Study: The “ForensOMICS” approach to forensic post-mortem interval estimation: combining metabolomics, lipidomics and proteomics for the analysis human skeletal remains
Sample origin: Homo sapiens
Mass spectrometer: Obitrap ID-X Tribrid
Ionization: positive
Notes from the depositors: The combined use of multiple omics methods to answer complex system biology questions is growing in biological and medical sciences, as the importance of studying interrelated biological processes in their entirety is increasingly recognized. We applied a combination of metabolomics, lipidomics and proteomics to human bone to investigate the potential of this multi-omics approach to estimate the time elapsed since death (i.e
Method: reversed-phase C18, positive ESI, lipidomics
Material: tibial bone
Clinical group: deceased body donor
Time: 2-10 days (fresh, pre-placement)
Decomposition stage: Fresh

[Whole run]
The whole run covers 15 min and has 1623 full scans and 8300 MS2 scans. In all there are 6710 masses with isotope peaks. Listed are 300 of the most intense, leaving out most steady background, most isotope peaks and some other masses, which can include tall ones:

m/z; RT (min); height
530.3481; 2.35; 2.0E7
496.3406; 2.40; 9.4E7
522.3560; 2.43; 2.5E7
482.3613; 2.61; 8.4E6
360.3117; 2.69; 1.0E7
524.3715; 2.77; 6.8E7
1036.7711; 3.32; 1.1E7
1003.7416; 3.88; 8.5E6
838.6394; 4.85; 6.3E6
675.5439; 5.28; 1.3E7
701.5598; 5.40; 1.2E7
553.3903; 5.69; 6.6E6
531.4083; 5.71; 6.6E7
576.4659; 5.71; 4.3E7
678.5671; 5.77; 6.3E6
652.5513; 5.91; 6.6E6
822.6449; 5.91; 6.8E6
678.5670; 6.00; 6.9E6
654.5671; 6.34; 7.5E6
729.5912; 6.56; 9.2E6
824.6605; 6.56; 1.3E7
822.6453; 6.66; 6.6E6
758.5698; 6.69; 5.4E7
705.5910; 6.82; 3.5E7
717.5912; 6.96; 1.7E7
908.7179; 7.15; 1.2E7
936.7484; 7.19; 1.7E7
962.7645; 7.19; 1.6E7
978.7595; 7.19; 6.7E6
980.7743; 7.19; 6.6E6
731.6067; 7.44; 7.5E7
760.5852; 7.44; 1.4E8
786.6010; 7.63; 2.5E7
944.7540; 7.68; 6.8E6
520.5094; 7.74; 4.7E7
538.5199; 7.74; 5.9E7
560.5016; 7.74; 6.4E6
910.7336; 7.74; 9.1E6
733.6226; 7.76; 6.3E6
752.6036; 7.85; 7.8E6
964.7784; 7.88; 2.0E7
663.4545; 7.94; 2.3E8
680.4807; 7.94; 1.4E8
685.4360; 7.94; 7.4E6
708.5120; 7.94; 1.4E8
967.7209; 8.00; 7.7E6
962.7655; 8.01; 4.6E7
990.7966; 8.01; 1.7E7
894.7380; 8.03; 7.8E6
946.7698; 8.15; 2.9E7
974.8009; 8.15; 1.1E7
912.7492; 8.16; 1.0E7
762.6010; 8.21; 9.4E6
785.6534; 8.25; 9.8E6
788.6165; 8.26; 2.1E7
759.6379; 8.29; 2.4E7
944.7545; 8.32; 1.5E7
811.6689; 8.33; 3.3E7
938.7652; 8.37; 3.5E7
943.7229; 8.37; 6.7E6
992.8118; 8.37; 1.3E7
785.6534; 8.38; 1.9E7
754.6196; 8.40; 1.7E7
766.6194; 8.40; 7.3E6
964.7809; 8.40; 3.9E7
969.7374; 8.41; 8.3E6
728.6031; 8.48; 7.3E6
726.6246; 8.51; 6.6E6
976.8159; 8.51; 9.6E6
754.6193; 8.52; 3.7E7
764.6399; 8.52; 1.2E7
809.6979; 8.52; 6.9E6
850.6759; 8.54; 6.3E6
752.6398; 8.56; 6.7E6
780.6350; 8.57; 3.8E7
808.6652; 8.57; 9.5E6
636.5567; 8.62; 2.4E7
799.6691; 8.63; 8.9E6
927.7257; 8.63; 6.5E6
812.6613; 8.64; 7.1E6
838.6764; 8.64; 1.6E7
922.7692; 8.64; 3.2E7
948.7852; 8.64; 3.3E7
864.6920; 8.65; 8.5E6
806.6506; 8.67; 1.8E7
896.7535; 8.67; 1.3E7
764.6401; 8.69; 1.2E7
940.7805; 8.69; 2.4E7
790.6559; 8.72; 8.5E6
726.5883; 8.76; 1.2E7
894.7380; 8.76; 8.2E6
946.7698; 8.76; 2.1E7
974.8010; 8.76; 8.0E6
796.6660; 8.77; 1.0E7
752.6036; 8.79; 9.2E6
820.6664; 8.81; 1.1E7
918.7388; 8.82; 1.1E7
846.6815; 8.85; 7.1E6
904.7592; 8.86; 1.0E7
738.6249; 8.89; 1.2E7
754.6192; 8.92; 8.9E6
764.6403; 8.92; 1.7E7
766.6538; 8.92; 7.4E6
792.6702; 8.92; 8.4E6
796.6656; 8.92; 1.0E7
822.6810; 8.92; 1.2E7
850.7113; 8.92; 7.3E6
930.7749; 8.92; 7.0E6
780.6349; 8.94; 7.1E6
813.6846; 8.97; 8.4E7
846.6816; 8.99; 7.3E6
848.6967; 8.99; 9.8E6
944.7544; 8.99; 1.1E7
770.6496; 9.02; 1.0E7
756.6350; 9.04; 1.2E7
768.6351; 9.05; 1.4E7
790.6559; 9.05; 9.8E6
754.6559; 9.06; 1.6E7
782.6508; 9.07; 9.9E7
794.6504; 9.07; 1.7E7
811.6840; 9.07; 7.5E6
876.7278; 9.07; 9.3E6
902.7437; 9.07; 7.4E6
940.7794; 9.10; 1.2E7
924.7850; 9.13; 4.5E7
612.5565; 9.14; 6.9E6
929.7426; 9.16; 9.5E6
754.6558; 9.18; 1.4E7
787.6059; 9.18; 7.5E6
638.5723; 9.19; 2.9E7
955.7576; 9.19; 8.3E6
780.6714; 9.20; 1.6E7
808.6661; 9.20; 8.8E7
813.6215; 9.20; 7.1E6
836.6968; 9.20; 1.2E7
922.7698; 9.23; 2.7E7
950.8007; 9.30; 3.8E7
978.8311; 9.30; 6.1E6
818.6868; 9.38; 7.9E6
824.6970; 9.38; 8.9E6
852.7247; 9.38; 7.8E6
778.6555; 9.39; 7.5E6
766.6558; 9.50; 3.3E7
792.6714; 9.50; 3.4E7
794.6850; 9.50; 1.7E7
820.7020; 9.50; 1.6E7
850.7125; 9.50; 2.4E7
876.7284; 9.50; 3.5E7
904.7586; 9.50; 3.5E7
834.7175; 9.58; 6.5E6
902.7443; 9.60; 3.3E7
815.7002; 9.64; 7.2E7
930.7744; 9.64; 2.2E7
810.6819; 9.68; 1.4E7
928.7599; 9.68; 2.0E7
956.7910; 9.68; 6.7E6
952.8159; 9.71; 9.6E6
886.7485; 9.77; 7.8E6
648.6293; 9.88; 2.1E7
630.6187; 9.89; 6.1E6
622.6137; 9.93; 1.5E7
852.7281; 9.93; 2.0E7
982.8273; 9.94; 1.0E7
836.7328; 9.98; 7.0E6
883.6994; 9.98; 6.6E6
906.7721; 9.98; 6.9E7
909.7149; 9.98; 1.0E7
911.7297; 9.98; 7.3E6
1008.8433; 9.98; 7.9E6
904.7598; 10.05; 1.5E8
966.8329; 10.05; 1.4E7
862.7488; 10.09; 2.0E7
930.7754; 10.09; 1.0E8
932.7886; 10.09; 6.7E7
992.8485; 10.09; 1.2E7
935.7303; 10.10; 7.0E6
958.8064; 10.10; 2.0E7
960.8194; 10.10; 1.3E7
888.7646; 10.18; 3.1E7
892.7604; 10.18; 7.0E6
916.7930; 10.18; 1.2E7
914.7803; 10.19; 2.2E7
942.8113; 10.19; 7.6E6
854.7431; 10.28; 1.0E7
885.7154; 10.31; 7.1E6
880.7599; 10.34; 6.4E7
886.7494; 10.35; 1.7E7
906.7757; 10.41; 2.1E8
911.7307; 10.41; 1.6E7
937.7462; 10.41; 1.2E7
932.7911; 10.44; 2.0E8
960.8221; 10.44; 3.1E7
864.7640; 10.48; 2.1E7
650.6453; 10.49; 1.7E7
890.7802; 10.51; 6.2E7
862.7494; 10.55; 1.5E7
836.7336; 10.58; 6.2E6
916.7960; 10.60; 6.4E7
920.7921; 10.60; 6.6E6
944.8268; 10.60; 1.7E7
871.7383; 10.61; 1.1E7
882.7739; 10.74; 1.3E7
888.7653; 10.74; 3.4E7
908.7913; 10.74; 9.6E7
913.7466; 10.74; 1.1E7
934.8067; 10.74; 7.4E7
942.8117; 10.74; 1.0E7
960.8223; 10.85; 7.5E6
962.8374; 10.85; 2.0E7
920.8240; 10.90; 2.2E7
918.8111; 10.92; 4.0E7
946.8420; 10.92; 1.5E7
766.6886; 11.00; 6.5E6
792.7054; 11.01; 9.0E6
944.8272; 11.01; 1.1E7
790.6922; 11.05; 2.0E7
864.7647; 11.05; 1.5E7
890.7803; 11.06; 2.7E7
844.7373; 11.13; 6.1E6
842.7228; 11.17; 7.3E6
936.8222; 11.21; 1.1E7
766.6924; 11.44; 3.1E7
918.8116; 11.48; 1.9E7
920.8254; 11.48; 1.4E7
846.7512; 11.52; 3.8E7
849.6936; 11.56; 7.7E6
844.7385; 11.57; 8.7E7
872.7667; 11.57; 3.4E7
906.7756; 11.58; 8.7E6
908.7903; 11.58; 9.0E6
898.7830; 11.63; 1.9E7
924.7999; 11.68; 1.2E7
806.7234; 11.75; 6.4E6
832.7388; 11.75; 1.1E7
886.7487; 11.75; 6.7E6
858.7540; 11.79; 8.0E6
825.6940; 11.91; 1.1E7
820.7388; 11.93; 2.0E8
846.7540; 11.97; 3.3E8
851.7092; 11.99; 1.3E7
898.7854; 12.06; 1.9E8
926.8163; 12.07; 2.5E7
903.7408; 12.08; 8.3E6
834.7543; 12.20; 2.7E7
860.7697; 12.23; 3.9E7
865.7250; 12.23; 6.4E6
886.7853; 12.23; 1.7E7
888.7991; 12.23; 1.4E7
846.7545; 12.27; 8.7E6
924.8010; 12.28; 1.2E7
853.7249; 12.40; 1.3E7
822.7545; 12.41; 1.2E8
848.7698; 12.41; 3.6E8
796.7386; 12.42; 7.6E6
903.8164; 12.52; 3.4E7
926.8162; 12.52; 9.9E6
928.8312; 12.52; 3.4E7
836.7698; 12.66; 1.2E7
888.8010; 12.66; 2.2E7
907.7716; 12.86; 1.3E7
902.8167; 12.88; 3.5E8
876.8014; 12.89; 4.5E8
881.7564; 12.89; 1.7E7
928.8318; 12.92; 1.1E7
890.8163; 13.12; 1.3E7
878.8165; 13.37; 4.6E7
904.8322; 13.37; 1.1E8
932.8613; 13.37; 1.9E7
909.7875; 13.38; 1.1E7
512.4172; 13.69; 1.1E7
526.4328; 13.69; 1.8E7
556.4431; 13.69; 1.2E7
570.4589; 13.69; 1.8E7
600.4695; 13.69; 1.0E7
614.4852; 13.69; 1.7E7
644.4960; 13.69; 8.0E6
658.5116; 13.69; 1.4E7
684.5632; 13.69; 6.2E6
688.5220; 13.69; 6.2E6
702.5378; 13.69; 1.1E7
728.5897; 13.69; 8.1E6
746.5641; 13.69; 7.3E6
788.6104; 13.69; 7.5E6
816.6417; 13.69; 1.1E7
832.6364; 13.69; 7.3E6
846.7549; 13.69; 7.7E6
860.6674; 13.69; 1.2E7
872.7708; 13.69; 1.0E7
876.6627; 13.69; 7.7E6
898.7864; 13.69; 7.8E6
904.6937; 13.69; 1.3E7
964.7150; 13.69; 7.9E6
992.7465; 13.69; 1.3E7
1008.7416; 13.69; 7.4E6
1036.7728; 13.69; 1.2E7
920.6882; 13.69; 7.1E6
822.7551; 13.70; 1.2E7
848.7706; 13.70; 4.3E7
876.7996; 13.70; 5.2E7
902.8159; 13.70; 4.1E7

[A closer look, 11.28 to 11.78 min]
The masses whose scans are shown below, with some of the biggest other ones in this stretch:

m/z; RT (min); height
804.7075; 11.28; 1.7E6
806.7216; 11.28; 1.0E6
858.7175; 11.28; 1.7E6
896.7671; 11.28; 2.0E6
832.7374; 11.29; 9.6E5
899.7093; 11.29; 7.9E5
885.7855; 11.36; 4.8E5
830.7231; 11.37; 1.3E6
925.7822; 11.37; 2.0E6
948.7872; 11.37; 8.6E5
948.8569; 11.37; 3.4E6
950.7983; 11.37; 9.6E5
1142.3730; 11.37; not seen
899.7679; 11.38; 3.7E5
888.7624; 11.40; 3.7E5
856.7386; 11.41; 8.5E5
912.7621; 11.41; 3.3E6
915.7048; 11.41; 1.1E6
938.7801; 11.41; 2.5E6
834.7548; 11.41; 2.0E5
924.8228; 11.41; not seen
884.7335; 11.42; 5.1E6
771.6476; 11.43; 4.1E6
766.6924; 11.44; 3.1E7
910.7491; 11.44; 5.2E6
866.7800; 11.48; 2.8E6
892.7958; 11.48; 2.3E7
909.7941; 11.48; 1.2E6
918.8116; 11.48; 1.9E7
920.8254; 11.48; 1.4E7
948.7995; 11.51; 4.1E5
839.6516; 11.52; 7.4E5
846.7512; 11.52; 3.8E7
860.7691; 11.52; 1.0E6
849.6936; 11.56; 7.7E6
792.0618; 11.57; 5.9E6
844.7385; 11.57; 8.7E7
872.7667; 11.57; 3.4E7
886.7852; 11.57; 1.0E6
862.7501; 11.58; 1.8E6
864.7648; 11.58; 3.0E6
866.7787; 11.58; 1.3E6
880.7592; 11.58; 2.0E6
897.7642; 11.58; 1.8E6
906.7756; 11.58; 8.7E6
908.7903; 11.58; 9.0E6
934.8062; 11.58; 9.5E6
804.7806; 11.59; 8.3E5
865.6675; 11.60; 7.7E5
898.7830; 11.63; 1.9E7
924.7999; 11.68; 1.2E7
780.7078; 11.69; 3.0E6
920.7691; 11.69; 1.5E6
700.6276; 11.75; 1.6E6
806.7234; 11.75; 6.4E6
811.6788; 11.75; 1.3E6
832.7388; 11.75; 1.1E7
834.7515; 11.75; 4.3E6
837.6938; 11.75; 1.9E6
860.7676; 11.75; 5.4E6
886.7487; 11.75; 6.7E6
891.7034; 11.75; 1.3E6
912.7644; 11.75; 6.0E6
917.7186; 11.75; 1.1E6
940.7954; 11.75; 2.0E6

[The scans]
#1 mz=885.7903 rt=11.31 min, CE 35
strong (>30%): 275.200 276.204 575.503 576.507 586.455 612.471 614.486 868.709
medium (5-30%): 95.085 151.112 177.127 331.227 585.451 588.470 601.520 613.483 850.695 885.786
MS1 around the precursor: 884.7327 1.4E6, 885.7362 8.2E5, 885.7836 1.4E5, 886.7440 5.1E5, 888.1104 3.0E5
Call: Best ion formula, uncertain: C57H105O6+. This scan alone may not settle the call. The spectrum may be mixed.

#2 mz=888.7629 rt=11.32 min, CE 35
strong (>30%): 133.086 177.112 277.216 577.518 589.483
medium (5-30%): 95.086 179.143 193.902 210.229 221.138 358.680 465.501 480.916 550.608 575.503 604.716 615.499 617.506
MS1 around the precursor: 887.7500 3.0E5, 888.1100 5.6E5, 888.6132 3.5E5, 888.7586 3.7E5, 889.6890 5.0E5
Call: Best ion formula, uncertain: C55H102NO7+.
Peak assignments:
- m/z 95.086 C7H11+
- m/z 179.143 C12H19O+
- m/z 277.216 C18H29O2+
- m/z 465.501 C32H65O+
- m/z 575.503 C37H67O4+
- m/z 577.518 C37H69O4+
- m/z 589.483 C37H65O5+
- m/z 615.499 C39H67O5+

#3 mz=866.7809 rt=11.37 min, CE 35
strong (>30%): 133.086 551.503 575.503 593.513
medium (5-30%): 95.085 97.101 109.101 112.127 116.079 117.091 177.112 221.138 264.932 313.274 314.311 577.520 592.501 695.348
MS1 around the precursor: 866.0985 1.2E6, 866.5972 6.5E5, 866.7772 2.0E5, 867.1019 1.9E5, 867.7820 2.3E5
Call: C53H104NO7+; most likely C53H100O7 as [M+NH4]+. No structure assigned. Confidence 0.92. Likely class: Glycerolipids. The spectrum may be mixed.
Peak assignments:
- m/z 95.085 C7H11+
- m/z 97.101 C7H13+
- m/z 109.101 C8H13+
- m/z 117.091 C6H13O2+
- m/z 313.274 C19H37O3+
- m/z 551.503 C35H67O4+
- m/z 577.520 C37H69O4+
- m/z 593.513 C37H69O5+

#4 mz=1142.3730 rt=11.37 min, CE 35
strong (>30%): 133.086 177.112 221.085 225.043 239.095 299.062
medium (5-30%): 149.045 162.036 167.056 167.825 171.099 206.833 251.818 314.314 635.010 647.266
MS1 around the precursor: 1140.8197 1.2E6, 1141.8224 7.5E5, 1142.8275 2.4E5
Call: Reads as siloxane background ion. This scan alone may not settle the call. Confidence 0.93.

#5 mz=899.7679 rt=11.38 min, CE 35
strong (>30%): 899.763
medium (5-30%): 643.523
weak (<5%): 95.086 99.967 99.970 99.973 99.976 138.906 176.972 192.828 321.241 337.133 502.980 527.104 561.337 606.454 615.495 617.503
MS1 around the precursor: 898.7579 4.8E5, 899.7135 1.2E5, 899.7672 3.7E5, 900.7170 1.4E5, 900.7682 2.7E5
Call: Small ions: 95.086 C7H11+.

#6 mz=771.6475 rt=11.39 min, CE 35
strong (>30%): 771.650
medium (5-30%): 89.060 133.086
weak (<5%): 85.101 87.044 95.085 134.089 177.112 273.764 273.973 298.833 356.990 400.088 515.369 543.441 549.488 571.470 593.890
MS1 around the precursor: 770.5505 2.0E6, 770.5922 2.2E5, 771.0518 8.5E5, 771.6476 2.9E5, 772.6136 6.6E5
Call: C47H88NaO6+; most likely C47H88O6 as [M+Na]+. No structure assigned. This scan alone may not settle the call. Confidence 0.84. The spectrum may be mixed.
Peak assignments:
- m/z 85.101 C6H13+
- m/z 87.044 C4H7O2+
- m/z 95.085 C7H11+
- m/z 515.369 C30H52NaO5+
- m/z 543.441 C33H60NaO4+
- m/z 549.488 C35H65O4+
- m/z 571.470 C35H64NaO4+
- m/z 771.650 C47H88NaO6+ precursor

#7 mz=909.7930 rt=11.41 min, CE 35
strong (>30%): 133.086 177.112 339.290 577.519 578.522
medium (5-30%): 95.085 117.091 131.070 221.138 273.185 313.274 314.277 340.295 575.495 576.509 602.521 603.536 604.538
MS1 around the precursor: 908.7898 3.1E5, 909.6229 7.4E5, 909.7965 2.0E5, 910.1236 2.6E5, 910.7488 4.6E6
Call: Best ion formula, uncertain: C59H105O6+. This scan alone may not settle the call. Confidence 0.72. The spectrum may be mixed.
Peak assignments:
- m/z 95.085 C7H11+
- m/z 117.091 C6H13O2+
- m/z 131.070 C6H11O3+
- m/z 273.185 C18H25O2+
- m/z 313.274 C19H37O3+
- m/z 339.290 C21H39O3+
- m/z 576.509 C37H68O4+•
- m/z 577.519 C37H69O4+
- m/z 603.536 C39H71O4+

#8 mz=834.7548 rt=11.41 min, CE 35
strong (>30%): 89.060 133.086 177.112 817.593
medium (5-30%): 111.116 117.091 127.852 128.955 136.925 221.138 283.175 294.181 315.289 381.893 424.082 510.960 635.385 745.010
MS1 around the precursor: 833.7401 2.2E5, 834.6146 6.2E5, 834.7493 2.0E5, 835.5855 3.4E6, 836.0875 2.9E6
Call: Best ion formula, uncertain: C52H100NO6+. This scan alone may not settle the call. Confidence 0.74. The spectrum may be mixed.
Peak assignments:
- m/z 111.116 C8H15+
- m/z 117.091 C6H13O2+
- m/z 294.181 C17H26O4+•
- m/z 315.289 C19H39O3+

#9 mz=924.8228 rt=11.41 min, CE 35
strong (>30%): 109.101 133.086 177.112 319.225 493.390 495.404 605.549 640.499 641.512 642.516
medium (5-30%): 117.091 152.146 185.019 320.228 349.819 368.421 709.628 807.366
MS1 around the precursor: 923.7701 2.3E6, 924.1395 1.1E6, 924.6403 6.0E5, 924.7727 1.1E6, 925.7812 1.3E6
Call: Small ions: 117.091 C6H13O2+, 109.101 C8H13+.

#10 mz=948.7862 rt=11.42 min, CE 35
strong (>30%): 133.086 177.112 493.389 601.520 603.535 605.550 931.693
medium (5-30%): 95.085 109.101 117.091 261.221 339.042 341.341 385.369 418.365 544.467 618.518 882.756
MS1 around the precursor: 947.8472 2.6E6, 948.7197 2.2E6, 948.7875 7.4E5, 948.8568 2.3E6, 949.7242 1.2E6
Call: Small ions: 109.101 C8H13+, 95.085 C7H11+. The spectrum may be mixed.

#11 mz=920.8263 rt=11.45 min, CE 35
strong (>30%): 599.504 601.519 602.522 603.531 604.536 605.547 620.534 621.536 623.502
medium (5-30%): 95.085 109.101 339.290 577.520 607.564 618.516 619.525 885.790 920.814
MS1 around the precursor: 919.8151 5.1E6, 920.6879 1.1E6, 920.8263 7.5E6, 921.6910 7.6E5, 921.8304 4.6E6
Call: C57H110NO7+; most likely C57H106O7 as [M+NH4]+. No structure assigned. Confidence 0.91.
Peak assignments:
- m/z 95.085 C7H11+
- m/z 109.101 C8H13+
- m/z 339.290 C21H39O3+
- m/z 577.520 C37H69O4+
- m/z 603.531 C39H71O4+
- m/z 605.547 C39H73O4+
- m/z 607.564 C39H75O4+
- m/z 620.534 C39H72O5+•
- m/z 885.790 C57H105O6+ (loss of H2O + NH3)

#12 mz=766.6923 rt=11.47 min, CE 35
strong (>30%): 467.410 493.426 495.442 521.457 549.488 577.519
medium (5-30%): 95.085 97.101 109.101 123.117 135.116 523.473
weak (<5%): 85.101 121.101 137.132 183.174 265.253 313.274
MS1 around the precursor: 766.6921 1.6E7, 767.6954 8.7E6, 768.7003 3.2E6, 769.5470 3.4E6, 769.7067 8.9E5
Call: Comes out with scan 6, and together they fit one molecule, C47H88O6, as [M+Na]+ there and [M+NH4]+ here. Level 3: TG 44:1 | C47H88O6 | [M+NH4]+.
Peak assignments:
- m/z 95.085 C7H11+
- m/z 97.101 C7H13+
- m/z 109.101 C8H13+
- m/z 123.117 C9H15+
- m/z 135.116 C10H15+
- m/z 467.410 C29H55O4+
- m/z 493.426 C31H57O4+
- m/z 495.442 C31H59O4+
- m/z 521.457 C33H61O4+
- m/z 523.473 C33H63O4+
- m/z 549.488 C35H65O4+
- m/z 577.519 C37H69O4+

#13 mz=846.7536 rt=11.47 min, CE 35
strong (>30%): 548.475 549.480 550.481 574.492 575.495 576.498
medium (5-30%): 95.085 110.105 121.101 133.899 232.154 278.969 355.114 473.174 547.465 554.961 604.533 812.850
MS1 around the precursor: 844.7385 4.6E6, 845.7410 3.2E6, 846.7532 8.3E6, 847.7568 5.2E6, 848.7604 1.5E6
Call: Composition C53H100NO6+; not identified further.

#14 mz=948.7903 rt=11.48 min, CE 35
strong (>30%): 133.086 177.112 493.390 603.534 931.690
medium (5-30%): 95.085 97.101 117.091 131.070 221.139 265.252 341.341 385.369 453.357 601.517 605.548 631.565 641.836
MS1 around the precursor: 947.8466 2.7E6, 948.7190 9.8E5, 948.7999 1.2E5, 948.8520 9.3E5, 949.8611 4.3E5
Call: Best ion formula, uncertain: C61H104NO6+. The selected precursor is its M+2 isotope peak. Confidence 0.65.

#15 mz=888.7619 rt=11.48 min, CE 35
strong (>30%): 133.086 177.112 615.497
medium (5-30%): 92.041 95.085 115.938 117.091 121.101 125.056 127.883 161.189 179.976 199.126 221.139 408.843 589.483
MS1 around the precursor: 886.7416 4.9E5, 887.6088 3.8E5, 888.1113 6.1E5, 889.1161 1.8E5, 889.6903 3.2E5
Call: Best ion formula, uncertain: C55H102NO7+. This scan alone may not settle the call. Confidence 0.72.
Peak assignments:
- m/z 95.085 C7H11+
- m/z 117.091 C6H13O2+
- m/z 589.483 C37H65O5+
- m/z 615.497 C39H67O5+

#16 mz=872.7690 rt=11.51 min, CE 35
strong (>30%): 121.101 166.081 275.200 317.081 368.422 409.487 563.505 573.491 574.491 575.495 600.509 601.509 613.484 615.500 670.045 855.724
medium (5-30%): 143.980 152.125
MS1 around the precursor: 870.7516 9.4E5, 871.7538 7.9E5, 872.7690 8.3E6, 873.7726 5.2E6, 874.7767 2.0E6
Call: Best ion formula, uncertain: C55H102NO6+.

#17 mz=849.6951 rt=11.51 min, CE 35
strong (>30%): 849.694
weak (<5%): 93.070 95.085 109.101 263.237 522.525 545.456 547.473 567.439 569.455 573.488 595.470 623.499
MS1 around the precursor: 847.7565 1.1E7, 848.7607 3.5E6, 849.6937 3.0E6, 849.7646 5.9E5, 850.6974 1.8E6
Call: Best ion formula, uncertain: C53H94NaO6+.
Peak assignments:
- m/z 93.070 C7H9+
- m/z 95.085 C7H11+
- m/z 109.101 C8H13+
- m/z 263.237 C18H31O+
- m/z 545.456 C35H61O4+
- m/z 547.473 C35H63O4+
- m/z 573.488 C37H65O4+
- m/z 623.499 C39H68NaO4+
- m/z 849.694 C53H94NaO6+ precursor

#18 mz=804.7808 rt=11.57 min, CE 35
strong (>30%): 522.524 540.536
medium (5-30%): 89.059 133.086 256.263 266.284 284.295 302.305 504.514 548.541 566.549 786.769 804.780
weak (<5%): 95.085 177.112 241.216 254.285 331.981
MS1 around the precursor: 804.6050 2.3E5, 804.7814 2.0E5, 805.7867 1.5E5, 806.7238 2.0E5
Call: C52H102NO4+; most likely C52H101NO4 as [M+H]+. No structure assigned. Confidence 0.71. The spectrum may be mixed.
Peak assignments:
- m/z 256.263 C16H34NO+
- m/z 266.284 C18H36N+
- m/z 284.295 C18H38NO+
- m/z 302.305 C18H40NO2+
- m/z 504.514 C34H66NO+
- m/z 522.524 C34H68NO2+
- m/z 540.536 C34H70NO3+
- m/z 548.541 C36H70NO2+
- m/z 566.549 C36H72NO3+
- m/z 786.769 C52H100NO3+ (loss of H2O)
- m/z 804.780 C52H102NO4+ precursor

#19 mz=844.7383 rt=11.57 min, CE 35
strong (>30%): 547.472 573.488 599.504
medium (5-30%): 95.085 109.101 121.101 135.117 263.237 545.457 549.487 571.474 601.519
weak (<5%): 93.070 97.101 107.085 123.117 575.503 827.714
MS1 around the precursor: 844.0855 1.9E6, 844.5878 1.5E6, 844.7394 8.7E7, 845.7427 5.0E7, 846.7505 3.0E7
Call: Appears at about the same time as scan 17, and the two masses fit one molecule, C53H94O6, as [M+Na]+ there and [M+NH4]+ here. Level 3: TG 50:4 | C53H94O6 | [M+NH4]+. Only the total of carbons and double bonds is known.
Peak assignments:
- m/z 93.070 C7H9+
- m/z 95.085 C7H11+
- m/z 107.085 C8H11+
- m/z 109.101 C8H13+
- m/z 123.117 C9H15+
- m/z 135.117 C10H15+
- m/z 263.237 C18H31O+
- m/z 545.457 C35H61O4+
- m/z 547.472 C35H63O4+
- m/z 549.487 C35H65O4+
- m/z 571.474 C37H63O4+
- m/z 573.488 C37H65O4+
- m/z 599.504 C39H67O4+
- m/z 601.519 C39H69O4+
- m/z 827.714 C53H95O6+ (loss of NH3)

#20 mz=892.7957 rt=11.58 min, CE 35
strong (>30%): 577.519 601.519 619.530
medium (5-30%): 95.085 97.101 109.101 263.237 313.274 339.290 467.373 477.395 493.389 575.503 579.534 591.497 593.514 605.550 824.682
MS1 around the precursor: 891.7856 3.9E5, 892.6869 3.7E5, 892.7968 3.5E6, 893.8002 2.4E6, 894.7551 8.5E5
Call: C55H106NO7+; most likely C55H102O7 as [M+NH4]+. No structure assigned. Confidence 0.96.
Peak assignments:
- m/z 95.085 C7H11+
- m/z 97.101 C7H13+
- m/z 109.101 C8H13+
- m/z 263.237 C18H31O+
- m/z 313.274 C19H37O3+
- m/z 339.290 C21H39O3+
- m/z 467.373 C28H51O5+
- m/z 477.395 C30H53O4+
- m/z 493.389 C30H53O5+
- m/z 575.503 C37H67O4+
- m/z 577.519 C37H69O4+
- m/z 579.534 C37H71O4+
- m/z 591.497 C37H67O5+
- m/z 593.514 C37H69O5+
- m/z 605.550 C39H73O4+
- m/z 619.530 C39H71O5+

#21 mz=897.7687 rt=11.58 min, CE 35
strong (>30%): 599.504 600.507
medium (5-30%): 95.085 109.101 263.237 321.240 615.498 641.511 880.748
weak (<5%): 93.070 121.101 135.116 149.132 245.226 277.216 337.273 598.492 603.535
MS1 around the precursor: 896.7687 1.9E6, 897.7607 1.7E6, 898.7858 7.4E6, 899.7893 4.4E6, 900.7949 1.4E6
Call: Composition C57H102NO6+; not identified further. The selected precursor is its M+1 isotope peak.

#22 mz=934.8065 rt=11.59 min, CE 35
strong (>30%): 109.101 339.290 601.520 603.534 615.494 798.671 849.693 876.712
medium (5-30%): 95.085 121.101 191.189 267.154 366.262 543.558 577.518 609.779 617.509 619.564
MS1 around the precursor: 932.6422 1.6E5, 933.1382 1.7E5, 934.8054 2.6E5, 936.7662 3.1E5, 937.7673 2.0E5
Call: Small ions: 109.101 C8H13+, 95.085 C7H11+.

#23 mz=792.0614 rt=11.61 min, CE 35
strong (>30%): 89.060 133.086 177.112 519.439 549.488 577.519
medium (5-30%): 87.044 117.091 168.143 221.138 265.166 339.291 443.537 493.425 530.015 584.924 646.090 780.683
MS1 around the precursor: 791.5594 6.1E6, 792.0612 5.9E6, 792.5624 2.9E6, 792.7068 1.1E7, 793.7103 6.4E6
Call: Small ions: 89.060 C4H9O2+, 87.044 C4H7O2+. Often a marker: 89.060 (polyethylene glycol unit); isomers are possible. The spectrum may be mixed.

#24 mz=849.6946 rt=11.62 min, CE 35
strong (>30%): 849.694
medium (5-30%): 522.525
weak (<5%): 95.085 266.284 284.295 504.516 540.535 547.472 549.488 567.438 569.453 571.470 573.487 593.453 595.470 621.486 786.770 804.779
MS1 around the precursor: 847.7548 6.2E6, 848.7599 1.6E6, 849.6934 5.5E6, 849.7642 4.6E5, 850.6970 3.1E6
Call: Comes out with scan 19, and together they fit one molecule, C53H94O6, as [M+NH4]+ there and [M+Na]+ here. So this ion is probably C53H94NaO6+.
Peak assignments:
- m/z 95.085 C7H11+
- m/z 549.488 C35H65O4+
- m/z 593.453 C37H62NaO4+
- m/z 621.486 C39H66NaO4+
- m/z 849.694 C53H94NaO6+ precursor

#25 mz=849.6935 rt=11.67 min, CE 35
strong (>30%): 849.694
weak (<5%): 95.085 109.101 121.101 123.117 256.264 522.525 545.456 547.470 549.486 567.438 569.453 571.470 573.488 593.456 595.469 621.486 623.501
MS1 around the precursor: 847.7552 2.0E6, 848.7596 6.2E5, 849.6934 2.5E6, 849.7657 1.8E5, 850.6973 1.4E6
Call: Appears at about the same time as scan 19, and together they fit one molecule, C53H94O6, as [M+NH4]+ there and [M+Na]+ here. So this ion is probably C53H94NaO6+.
Peak assignments:
- m/z 95.085 C7H11+
- m/z 109.101 C8H13+
- m/z 123.117 C9H15+
- m/z 593.456 C37H62NaO4+
- m/z 621.486 C39H66NaO4+
- m/z 849.694 C53H94NaO6+ precursor

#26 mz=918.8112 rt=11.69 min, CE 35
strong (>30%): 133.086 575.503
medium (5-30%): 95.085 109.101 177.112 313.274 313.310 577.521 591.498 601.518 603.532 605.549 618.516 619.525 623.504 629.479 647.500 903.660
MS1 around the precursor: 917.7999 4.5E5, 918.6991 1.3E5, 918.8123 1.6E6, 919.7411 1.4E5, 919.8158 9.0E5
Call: C57H108NO7+; most likely C57H104O7 as [M+NH4]+. No structure assigned. Confidence 0.81.
Peak assignments:
- m/z 95.085 C7H11+
- m/z 109.101 C8H13+
- m/z 313.274 C19H37O3+
- m/z 313.310 C20H41O2+
- m/z 575.503 C37H67O4+
- m/z 577.521 C37H69O4+
- m/z 591.498 C37H67O5+
- m/z 601.518 C39H69O4+
- m/z 603.532 C39H71O4+
- m/z 605.549 C39H73O4+

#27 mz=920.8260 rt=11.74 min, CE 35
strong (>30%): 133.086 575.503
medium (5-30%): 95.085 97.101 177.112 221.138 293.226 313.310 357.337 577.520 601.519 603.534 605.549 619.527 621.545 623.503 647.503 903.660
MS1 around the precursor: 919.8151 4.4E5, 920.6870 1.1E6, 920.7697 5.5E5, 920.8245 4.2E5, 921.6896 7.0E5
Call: Best ion formula, uncertain: C57H110NO7+. The spectrum may be mixed.
Peak assignments:
- m/z 95.085 C7H11+
- m/z 97.101 C7H13+
- m/z 293.226 C22H29+
- m/z 313.310 C20H41O2+
- m/z 357.337 C22H45O3+
- m/z 575.503 C37H67O4+
- m/z 577.520 C37H69O4+
- m/z 603.534 C39H71O4+
- m/z 605.549 C39H73O4+
- m/z 619.527 C39H71O5+
- m/z 621.545 C39H73O5+

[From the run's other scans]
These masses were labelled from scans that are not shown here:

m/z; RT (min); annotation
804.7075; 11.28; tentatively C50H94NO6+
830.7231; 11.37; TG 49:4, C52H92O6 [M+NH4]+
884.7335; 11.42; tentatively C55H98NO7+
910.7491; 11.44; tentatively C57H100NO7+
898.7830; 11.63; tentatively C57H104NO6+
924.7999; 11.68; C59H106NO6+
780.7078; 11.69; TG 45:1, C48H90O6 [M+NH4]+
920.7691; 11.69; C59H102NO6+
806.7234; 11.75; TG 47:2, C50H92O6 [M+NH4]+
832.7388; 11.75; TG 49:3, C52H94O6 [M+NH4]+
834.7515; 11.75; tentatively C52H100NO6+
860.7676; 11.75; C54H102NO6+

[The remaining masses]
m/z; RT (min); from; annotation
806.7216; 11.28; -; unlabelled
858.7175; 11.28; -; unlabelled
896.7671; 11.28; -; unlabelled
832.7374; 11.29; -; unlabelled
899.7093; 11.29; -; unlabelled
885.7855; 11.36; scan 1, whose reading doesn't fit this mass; unlabelled
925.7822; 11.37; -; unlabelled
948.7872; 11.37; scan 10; unlabelled
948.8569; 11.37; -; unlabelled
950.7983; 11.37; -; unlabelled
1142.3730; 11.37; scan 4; probably a siloxane background ion (not in the survey scan, so doubtful)
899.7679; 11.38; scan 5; unlabelled
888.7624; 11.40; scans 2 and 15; tentatively C55H102NO7+
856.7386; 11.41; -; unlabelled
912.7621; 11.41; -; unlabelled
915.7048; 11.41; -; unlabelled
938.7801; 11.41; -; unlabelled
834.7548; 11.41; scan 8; tentatively C52H100NO6+ (the spectrum may be mixed)
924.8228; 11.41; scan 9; unlabelled
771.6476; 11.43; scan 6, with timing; probably [M+Na]+ of the molecule that gives 766.6924 (TG 44:1)
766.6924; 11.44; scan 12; TG 44:1, C47H88O6 [M+NH4]+
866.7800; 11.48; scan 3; probably C53H100O7 [M+NH4]+ (the spectrum may be mixed)
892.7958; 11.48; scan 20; probably C55H102O7 [M+NH4]+
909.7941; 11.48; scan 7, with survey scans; probably an isotope peak of 908.7894, and not the ion that its scan alone suggests
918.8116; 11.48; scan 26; probably C57H104O7 [M+NH4]+
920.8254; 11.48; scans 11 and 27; probably C57H106O7 [M+NH4]+
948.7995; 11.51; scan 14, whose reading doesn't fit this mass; unlabelled
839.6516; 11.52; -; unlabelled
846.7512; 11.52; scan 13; probably C53H100NO6+
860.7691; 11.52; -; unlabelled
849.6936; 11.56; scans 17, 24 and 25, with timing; probably [M+Na]+ of the molecule that gives 844.7385 (TG 50:4)
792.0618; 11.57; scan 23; unlabelled
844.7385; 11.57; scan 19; TG 50:4, C53H94O6 [M+NH4]+
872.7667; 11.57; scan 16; tentatively C55H102NO6+
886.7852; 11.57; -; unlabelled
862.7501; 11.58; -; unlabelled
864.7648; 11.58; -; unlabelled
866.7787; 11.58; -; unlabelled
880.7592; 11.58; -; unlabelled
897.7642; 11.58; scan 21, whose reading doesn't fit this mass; unlabelled
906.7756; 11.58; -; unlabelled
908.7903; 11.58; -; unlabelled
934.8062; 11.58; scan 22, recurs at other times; unlabelled (perhaps background, or a peak's tail)
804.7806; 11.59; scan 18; probably C52H101NO4 [M+H]+ (the spectrum may be mixed)
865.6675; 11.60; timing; probably [M+K]+ of the molecule that gives 844.7385 (TG 50:4)
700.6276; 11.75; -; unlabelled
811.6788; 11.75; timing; probably [M+Na]+ of the molecule that gives 806.7234 (TG 47:2)
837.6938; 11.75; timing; probably [M+Na]+ of the molecule that gives 832.7388 (TG 49:3)
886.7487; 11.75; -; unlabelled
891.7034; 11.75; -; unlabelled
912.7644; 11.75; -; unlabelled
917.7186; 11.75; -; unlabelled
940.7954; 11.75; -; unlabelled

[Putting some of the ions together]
- At 11.44 min, 2 masses probably come from one molecule, TG 44:1 (C47H88O6): 766.6924 [M+NH4]+ and 771.6476 [M+Na]+.
- At 11.57 min, 3 masses probably come from one molecule, TG 50:4 (C53H94O6): 844.7385 [M+NH4]+, 849.6936 [M+Na]+ and 865.6675 [M+K]+.
- At 11.75 min, 2 masses probably come from one molecule, TG 49:3 (C52H94O6): 832.7388 [M+NH4]+ and 837.6938 [M+Na]+.
- At 11.75 min, 2 masses probably come from one molecule, TG 47:2 (C50H92O6): 806.7234 [M+NH4]+ and 811.6788 [M+Na]+.